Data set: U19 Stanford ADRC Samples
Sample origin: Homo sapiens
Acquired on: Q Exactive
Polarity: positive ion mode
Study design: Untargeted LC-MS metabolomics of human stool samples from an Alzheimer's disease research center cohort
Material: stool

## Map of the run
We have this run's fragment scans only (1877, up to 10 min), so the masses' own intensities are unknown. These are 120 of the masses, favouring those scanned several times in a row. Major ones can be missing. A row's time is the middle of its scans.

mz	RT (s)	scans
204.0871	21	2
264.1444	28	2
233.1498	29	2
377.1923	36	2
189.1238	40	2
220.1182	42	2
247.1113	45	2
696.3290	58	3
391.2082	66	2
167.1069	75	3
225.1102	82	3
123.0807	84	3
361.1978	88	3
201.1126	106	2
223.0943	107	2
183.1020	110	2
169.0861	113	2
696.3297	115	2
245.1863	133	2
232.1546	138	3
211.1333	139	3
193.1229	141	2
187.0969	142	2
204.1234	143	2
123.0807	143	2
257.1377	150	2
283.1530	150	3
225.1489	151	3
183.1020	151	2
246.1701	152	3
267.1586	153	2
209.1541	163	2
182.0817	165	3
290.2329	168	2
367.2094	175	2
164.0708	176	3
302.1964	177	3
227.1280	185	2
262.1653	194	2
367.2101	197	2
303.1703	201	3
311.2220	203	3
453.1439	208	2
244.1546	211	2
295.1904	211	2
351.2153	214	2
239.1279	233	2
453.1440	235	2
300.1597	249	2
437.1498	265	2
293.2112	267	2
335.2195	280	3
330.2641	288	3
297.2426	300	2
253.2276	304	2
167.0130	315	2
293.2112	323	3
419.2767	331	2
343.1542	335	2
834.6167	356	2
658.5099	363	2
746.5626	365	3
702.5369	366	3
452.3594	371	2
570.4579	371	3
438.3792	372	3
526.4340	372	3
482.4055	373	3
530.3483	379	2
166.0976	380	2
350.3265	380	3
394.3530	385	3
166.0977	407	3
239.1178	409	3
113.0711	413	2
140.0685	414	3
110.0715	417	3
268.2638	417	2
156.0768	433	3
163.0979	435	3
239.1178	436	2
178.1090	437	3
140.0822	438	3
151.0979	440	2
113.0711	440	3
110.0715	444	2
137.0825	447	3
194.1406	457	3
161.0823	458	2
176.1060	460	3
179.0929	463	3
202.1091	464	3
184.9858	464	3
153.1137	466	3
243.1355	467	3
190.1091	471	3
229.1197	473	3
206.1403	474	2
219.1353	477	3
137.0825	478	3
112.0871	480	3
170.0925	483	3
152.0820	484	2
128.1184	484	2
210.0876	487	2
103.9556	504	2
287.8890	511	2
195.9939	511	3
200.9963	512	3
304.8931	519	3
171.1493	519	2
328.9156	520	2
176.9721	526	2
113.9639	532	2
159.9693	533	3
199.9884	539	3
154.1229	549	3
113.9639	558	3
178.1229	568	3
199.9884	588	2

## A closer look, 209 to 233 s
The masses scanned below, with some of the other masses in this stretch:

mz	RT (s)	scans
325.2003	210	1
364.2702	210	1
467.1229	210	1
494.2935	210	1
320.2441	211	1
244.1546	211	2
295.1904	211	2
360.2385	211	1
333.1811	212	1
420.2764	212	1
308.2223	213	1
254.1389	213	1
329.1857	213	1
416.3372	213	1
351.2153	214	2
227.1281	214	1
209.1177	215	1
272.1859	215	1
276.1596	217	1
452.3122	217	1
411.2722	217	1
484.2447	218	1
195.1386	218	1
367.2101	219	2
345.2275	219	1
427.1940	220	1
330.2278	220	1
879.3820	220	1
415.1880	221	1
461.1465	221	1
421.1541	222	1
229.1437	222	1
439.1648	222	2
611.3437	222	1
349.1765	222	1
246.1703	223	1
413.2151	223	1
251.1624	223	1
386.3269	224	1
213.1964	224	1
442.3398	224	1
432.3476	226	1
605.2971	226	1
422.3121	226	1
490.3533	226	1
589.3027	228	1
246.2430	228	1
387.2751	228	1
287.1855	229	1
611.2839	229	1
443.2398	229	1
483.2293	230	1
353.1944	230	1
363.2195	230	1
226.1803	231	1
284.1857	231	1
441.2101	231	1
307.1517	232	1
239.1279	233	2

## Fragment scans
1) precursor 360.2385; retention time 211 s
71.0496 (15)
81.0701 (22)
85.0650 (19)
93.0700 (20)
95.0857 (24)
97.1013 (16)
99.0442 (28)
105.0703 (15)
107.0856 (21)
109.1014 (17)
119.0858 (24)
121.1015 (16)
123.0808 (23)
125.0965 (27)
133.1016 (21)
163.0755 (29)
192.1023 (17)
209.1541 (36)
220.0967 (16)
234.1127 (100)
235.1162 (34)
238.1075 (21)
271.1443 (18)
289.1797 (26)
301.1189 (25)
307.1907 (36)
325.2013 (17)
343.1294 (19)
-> Likely formula C18H30O6 ([M+NH4]+, ion C18H34NO6+). A better scan would help confirm this. Estimated probability 0.92.

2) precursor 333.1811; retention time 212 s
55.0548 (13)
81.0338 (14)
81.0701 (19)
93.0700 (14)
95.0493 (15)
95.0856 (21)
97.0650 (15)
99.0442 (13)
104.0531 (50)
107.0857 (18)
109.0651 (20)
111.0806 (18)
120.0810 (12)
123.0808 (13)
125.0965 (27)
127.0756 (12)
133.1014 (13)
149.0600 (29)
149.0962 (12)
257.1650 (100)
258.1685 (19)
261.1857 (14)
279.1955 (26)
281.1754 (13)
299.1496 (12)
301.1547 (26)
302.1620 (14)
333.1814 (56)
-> Likely formula C18H24N2O4 ([M+H]+, ion C18H25N2O4+). A better scan would help confirm this. Estimated probability 0.91.

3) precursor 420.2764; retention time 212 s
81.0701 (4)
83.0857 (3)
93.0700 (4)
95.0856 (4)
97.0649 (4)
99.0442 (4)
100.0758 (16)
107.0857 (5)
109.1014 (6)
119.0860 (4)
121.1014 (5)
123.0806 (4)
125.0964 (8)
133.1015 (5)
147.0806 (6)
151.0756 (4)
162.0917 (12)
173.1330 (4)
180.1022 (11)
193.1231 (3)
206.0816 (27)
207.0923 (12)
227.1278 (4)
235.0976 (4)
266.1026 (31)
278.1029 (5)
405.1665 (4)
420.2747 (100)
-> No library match. No formula scored well. By mass alone: 125.0964 C8H13O+, 121.1014 C9H13+, 109.1014 C8H13+, 107.0857 C8H11+, 100.0758 C5H10NO+.

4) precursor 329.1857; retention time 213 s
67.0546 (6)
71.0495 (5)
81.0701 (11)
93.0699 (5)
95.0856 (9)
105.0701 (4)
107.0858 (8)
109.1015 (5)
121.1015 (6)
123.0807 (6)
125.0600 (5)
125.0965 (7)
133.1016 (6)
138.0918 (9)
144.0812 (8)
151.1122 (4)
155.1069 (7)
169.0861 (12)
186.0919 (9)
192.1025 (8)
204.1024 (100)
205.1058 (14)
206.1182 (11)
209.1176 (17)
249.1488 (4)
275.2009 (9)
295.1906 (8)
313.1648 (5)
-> Likely formula C19H24N2O3 ([M+H]+, ion C19H25N2O3+). A better scan would help confirm this. Estimated probability 0.79.
Candidates for C19H24N2O3 [M+H]+, with the chance of each:
- CC(C)(C)c1cnc(CN2CCC(CC(=O)O)c3ccccc32)o1 (in silico): 5%
- CC(C)(C)c1coc(CN2CCC(CC(=O)O)c3ccccc32)n1 (in silico): 5%
- other: 90%

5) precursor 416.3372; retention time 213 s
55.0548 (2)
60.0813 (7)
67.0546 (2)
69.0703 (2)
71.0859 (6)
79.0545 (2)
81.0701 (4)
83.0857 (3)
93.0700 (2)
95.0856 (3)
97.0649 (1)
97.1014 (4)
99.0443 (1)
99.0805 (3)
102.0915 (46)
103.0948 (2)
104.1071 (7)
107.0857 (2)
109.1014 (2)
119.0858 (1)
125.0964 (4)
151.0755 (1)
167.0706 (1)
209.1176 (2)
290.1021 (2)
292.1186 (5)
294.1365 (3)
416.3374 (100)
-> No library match. Tentative formulas, best first: C23H46NO5+ 0.77. By mass alone: 125.0964 C8H13O+, 104.1071 C5H14NO+, 102.0915 C5H12NO+, 71.0859 C5H11+, 60.0813 C3H10N+.

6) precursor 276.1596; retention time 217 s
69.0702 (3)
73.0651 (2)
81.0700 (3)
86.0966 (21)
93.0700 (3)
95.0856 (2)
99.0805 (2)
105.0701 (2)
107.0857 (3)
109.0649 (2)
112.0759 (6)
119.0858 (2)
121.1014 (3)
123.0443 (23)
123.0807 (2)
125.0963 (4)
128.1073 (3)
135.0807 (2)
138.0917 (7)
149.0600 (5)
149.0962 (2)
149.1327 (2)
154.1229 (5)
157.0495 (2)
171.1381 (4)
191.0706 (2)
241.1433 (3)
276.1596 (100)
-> Likely formula C16H21NO3 ([M+H]+, ion C16H22NO3+). Estimated probability 0.89.
Candidates for C16H21NO3 [M+H]+, with the chance of each:
- O=C(C=CCCc1ccc(O)c(O)c1)N1CCCCC1 (in silico): 18%
- other: 82%

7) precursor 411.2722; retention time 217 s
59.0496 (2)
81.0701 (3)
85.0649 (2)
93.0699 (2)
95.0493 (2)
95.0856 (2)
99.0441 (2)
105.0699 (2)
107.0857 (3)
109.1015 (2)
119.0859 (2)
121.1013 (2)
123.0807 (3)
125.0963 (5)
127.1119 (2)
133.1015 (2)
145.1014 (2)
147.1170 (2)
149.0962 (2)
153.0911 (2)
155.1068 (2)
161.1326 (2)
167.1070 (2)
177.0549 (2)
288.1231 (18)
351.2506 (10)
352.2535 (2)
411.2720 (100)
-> Likely formula C21H40O6 ([M+Na]+, ion C21H40NaO6+). A better scan would help confirm this. Estimated probability 0.78.

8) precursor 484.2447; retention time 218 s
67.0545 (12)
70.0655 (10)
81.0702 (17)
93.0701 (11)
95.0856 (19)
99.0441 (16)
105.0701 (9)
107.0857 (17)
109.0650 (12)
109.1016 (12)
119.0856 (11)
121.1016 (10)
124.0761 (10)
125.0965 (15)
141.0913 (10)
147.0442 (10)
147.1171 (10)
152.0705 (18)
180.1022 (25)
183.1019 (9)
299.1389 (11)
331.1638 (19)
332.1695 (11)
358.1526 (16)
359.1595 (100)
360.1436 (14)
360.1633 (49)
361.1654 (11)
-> Composition C26H34N3O6+; not identified further. Estimated probability 0.96. Class: Tetrapyrroles and derivatives. A better scan would help confirm this.

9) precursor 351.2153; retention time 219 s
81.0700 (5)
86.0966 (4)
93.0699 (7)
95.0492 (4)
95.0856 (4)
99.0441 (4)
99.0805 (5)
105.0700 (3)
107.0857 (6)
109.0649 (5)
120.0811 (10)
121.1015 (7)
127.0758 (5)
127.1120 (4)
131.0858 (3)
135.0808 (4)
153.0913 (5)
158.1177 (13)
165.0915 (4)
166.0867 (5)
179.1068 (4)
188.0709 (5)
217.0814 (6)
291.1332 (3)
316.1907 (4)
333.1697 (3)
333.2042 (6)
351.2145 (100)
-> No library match. No formula scored well. Neutral losses: H2O to 333.2042. By mass alone: 158.1177 C8H16NO2+, 121.1015 C9H13+, 120.0811 C8H10N+, 107.0857 C8H11+, 93.0699 C7H9+.

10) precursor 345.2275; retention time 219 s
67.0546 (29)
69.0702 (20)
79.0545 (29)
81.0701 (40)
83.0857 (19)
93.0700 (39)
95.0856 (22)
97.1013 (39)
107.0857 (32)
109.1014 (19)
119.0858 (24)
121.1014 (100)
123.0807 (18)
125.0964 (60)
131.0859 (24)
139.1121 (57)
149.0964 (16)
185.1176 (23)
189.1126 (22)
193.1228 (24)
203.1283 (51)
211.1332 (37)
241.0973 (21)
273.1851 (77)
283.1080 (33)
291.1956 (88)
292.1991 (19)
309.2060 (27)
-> Likely formula C18H32O6 ([M+H]+, ion C18H33O6+). Estimated probability 0.75.

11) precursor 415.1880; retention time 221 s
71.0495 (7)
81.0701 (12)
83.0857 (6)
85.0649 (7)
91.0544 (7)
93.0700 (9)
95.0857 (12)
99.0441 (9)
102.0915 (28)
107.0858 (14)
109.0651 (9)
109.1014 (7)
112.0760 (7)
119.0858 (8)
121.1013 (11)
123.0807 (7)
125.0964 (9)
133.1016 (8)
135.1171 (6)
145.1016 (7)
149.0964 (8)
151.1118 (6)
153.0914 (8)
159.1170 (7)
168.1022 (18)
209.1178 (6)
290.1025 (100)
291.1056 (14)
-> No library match. No formula scored well. By mass alone: 168.1022 C9H14NO2+, 107.0858 C8H11+, 102.0915 C5H12NO+, 95.0857 C7H11+, 81.0701 C6H9+.

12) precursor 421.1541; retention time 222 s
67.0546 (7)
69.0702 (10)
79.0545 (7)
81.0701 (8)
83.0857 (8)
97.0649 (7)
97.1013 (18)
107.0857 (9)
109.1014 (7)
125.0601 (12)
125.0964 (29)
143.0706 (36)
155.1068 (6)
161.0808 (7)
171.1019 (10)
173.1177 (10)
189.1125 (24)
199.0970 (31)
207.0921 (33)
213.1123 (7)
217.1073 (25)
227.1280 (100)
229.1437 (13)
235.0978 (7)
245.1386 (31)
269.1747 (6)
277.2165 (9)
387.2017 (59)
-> Composition C22H22ClN6O+; not identified further.

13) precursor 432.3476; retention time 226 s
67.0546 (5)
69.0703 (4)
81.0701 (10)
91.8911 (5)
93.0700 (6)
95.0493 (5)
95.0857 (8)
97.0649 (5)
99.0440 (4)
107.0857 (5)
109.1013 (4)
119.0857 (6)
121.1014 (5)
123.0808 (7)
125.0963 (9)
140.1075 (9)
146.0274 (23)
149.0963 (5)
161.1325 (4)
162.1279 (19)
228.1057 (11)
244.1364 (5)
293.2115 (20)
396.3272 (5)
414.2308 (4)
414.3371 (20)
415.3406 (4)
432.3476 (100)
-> Ion formula probably C27H46NO3+. Estimated probability 0.85.

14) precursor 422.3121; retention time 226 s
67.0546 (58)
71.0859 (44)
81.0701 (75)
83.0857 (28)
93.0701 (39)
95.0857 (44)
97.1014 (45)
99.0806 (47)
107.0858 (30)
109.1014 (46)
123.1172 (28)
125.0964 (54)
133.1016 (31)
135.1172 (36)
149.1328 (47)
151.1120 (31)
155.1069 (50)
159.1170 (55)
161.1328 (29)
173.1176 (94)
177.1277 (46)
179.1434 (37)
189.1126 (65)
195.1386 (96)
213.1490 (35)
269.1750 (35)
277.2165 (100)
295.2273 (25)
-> Likely the lipid MG 18:1;O3 (C21H40O7, [M+NH4]+). Estimated probability 0.84.

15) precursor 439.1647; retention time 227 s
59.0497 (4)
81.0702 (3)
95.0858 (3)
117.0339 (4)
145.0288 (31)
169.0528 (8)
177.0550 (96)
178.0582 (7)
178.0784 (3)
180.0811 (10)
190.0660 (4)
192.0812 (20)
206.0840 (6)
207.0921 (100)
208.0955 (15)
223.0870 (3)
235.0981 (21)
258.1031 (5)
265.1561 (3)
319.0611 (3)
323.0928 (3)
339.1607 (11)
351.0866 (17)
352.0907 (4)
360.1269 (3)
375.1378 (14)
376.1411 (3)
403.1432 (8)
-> [M+H]+ of C22H23ClN6O2; a weak lead is CC(O)CCc1nc(Cl)c(CO)n1Cc1ccc(-c2ccccc2-c2nn[nH]n2)cc1 or something close to it. Estimated probability 0.51. Class: Azoles.

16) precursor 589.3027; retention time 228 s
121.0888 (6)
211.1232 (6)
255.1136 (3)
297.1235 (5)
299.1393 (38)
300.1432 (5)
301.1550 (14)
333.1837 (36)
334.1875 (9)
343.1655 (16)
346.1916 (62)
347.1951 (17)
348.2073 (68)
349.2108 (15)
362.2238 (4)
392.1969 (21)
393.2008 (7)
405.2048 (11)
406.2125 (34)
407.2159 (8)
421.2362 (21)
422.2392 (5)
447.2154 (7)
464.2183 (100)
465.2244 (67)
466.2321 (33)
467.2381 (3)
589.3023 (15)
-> Likely formula C33H40N4O6 ([M+H]+, ion C33H41N4O6+). Estimated probability 0.83.
Candidates for C33H40N4O6 [M+H]+, with the chance of each:
- CC=C1C(=CC2=NC(=Cc3[nH]c(CC4NC(=O)C(CC)=C4C)c(C)c3CCC(=O)O)C(CCC(=O)O)=C2C)NC(=O)C1C (in silico): 10%
- other: 90%

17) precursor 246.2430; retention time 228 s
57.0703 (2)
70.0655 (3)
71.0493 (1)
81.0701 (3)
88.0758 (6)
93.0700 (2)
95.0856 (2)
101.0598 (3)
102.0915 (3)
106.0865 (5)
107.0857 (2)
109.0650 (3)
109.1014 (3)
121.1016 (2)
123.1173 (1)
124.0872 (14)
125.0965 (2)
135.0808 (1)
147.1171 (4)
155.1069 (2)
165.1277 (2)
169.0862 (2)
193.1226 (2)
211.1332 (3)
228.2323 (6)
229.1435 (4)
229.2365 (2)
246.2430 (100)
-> Ion formula probably C14H32NO2+. A better scan would help confirm this. Estimated probability 0.85.
Candidates for C14H28O2 [M+NH4]+, with the chance of each:
- Myristic acid, CCCCCCCCCCCCCC(=O)O: 18%
- other: 82%

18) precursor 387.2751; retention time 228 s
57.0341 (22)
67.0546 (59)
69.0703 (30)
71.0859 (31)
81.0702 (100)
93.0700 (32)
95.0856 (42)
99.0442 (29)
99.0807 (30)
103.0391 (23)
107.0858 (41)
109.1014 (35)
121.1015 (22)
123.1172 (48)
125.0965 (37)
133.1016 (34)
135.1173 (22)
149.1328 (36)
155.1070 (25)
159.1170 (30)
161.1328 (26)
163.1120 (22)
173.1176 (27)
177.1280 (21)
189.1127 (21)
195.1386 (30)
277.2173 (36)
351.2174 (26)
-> Likely formula C21H38O6 ([M+H]+, ion C21H39O6+). Estimated probability 0.86.

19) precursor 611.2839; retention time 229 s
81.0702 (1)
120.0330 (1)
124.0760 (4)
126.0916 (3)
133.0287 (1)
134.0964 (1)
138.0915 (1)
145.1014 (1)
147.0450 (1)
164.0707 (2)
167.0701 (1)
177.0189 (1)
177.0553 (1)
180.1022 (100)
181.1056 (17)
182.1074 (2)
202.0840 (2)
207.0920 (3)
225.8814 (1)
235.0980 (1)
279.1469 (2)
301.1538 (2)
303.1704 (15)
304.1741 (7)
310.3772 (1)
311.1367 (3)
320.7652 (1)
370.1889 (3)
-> Comes out with scan 16, and the two masses fit one molecule, C33H40N4O6, as [M+H]+ there and [M+Na]+ here. That would make the ion C33H40N4NaO6+.
Candidates for C33H40N4O6 [M+Na]+, with the chance of each:
- C=CC1=C(C)C(Cc2[nH]c(Cc3[nH]c(CC4NC(=O)C(C)=C4C=C)c(C)c3CCC(=O)O)c(CCC(=O)O)c2C)NC1=O: 17%
- other: 83%

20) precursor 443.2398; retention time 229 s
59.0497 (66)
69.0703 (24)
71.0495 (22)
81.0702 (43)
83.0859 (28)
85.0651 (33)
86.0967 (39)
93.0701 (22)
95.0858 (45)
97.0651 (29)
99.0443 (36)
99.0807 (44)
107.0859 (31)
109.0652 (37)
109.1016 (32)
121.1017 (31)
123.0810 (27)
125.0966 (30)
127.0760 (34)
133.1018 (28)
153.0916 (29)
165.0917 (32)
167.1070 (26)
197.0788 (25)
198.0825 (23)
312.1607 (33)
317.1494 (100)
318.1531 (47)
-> Elutes with scan 14, and together they fit one molecule, C21H40O7, as [M+NH4]+ there and [M+K]+ here. From this scan alone: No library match. No formula scored well. By mass alone: 99.0807 C6H11O+, 95.0858 C7H11+, 86.0967 C5H12N+, 81.0702 C6H9+, 59.0497 C3H7O+.

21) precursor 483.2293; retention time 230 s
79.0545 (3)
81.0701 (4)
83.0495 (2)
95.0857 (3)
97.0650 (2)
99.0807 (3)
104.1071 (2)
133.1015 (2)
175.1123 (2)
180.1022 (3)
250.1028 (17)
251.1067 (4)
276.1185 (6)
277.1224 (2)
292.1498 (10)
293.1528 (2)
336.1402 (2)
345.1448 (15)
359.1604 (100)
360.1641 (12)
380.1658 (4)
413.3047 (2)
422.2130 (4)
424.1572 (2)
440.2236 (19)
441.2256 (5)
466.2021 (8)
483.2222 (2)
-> Tentatively CC(C)c1c(C(N)=O)c(-c2ccccc2)c(-c2ccc(F)cc2)n1CCC(O)CC(O)CC(=O)O (C27H31FN2O5, [M+H]+). Estimated probability 0.64. Class: Pyrroles.
Candidates, with the chance of each:
- CC(C)c1c(C(N)=O)c(-c2ccccc2)c(-c2ccc(F)cc2)n1CCC(O)CC(O)CC(=O)O as [M+H]+: 64%
- CC(C)n1c(CCC(O)CC(O)CC(=O)O)c(-c2ccc(F)cc2)c(-c2ccccc2)c1C(N)=O as [M+H]+: 4%
- CC(C)c1c(C(=O)O)c(-c2ccccc2)c(-c2ccc(F)cc2)n1CCC1CC(O)CC(=O)O1 as [M+NH4]+: 4%
- other: 28%

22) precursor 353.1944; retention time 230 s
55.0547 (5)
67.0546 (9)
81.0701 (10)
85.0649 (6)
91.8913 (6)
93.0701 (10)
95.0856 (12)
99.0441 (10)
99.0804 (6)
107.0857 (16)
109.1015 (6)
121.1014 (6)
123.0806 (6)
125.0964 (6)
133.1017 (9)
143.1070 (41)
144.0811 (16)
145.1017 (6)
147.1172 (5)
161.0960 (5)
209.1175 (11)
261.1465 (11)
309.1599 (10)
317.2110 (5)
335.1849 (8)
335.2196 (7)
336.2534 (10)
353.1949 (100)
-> Ion formula probably C17H30NaO6+. This ion alone may not settle the call. Estimated probability 0.68.

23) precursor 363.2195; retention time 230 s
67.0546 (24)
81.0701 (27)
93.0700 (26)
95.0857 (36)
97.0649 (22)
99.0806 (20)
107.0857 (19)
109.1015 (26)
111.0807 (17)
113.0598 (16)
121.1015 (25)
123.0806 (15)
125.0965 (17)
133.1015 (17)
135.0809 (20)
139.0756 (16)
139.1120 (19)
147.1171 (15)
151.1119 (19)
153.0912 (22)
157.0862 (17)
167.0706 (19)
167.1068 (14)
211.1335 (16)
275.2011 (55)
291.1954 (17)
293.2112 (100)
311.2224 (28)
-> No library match. Tentative formulas, best first: C18H35O5S+ 0.29. By mass alone: 121.1015 C9H13+, 109.1015 C8H13+, 95.0857 C7H11+, 93.0700 C7H9+, 81.0701 C6H9+.

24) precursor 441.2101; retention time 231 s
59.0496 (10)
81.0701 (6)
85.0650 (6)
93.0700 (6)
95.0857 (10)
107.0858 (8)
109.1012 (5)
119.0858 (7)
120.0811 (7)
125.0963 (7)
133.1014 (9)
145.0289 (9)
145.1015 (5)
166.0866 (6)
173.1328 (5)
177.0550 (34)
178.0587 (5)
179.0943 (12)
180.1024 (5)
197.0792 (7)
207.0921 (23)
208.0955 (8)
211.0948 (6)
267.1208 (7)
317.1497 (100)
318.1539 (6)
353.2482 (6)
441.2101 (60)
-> Composition C20H34NaO9+; not identified further. A better scan would help confirm this. Much of the strong signal is not assigned to this ion.

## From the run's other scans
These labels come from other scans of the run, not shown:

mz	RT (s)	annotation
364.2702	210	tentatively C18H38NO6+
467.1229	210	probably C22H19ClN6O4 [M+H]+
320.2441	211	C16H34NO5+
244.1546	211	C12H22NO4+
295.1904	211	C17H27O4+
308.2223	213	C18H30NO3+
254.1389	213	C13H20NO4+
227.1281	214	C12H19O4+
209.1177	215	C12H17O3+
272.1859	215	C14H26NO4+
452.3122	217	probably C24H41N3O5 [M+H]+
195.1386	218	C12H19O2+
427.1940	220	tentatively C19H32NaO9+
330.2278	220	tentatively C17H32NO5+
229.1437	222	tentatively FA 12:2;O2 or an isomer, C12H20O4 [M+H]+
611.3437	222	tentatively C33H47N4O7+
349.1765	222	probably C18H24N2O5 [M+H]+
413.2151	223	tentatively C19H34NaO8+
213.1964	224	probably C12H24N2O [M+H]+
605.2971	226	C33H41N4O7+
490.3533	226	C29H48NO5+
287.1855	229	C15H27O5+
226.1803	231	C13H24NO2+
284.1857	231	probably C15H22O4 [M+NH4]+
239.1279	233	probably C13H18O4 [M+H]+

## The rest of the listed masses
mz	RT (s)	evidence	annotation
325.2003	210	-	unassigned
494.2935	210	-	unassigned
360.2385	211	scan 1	probably C18H30O6 [M+NH4]+
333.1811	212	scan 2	probably C18H24N2O4 [M+H]+
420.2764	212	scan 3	unassigned
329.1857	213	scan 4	probably C19H24N2O3 [M+H]+
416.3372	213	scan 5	unassigned
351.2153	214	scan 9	unassigned
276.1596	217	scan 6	probably C16H21NO3 [M+H]+
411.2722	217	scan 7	probably C21H40O6 [M+Na]+
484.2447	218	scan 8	probably C26H34N3O6+
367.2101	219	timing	probably [M+Na]+ of the molecule that gives 345.2275 (C18H32O6)
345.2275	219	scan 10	probably C18H32O6 [M+H]+
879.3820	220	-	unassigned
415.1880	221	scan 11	unassigned
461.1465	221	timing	probably [M+Na]+ of the molecule that gives 439.1648 (C22H23ClN6O2)
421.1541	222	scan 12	probably C22H22ClN6O+
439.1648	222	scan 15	tentatively CC(O)CCc1nc(Cl)c(CO)n1Cc1ccc(-c2ccccc2-c2nn[nH]n2)cc1 or an isomer, C22H23ClN6O2 [M+H]+
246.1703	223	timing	probably [M+NH4]+ of the molecule that gives 229.1437 (tentatively FA 12:2;O2 or an isomer)
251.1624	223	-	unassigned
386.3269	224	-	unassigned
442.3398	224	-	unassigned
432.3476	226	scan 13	tentatively C27H46NO3+
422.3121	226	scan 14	likely MG 18:1;O3, C21H40O7 [M+NH4]+
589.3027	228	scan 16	probably C33H40N4O6 [M+H]+
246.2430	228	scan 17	tentatively C14H32NO2+
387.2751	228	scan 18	probably C21H38O6 [M+H]+
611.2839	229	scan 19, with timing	probably [M+Na]+ of the molecule that gives 589.3027 (C33H40N4O6)
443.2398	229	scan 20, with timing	probably [M+K]+ of the molecule that gives 422.3121 (likely MG 18:1;O3)
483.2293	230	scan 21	tentatively CC(C)c1c(C(N)=O)c(-c2ccccc2)c(-c2ccc(F)cc2)n1CCC(O)CC(O)CC(=O)O, C27H31FN2O5 [M+H]+
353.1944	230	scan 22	tentatively C17H30NaO6+
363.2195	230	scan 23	unassigned
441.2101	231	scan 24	probably C20H34NaO9+ (the spectrum may be mixed)
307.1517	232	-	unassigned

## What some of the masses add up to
- At 219 s, 2 masses probably come from one molecule, C18H32O6: 345.2275 [M+H]+ and 367.2101 [M+Na]+.
- At 222 s, 2 masses probably come from one molecule, tentatively FA 12:2;O2 or an isomer (C12H20O4): 229.1437 [M+H]+ and 246.1703 [M+NH4]+.
- At 222 s, 2 masses probably come from one molecule, tentatively CC(O)CCc1nc(Cl)c(CO)n1Cc1ccc(-c2ccccc2-c2nn[nH]n2)cc1 or an isomer (C22H23ClN6O2): 439.1648 [M+H]+ and 461.1465 [M+Na]+.
- At 226 s, 2 masses probably come from one molecule, likely MG 18:1;O3 (C21H40O7): 422.3121 [M+NH4]+ and 443.2398 [M+K]+.
- At 228 s, 2 masses probably come from one molecule, C33H40N4O6: 589.3027 [M+H]+ and 611.2839 [M+Na]+.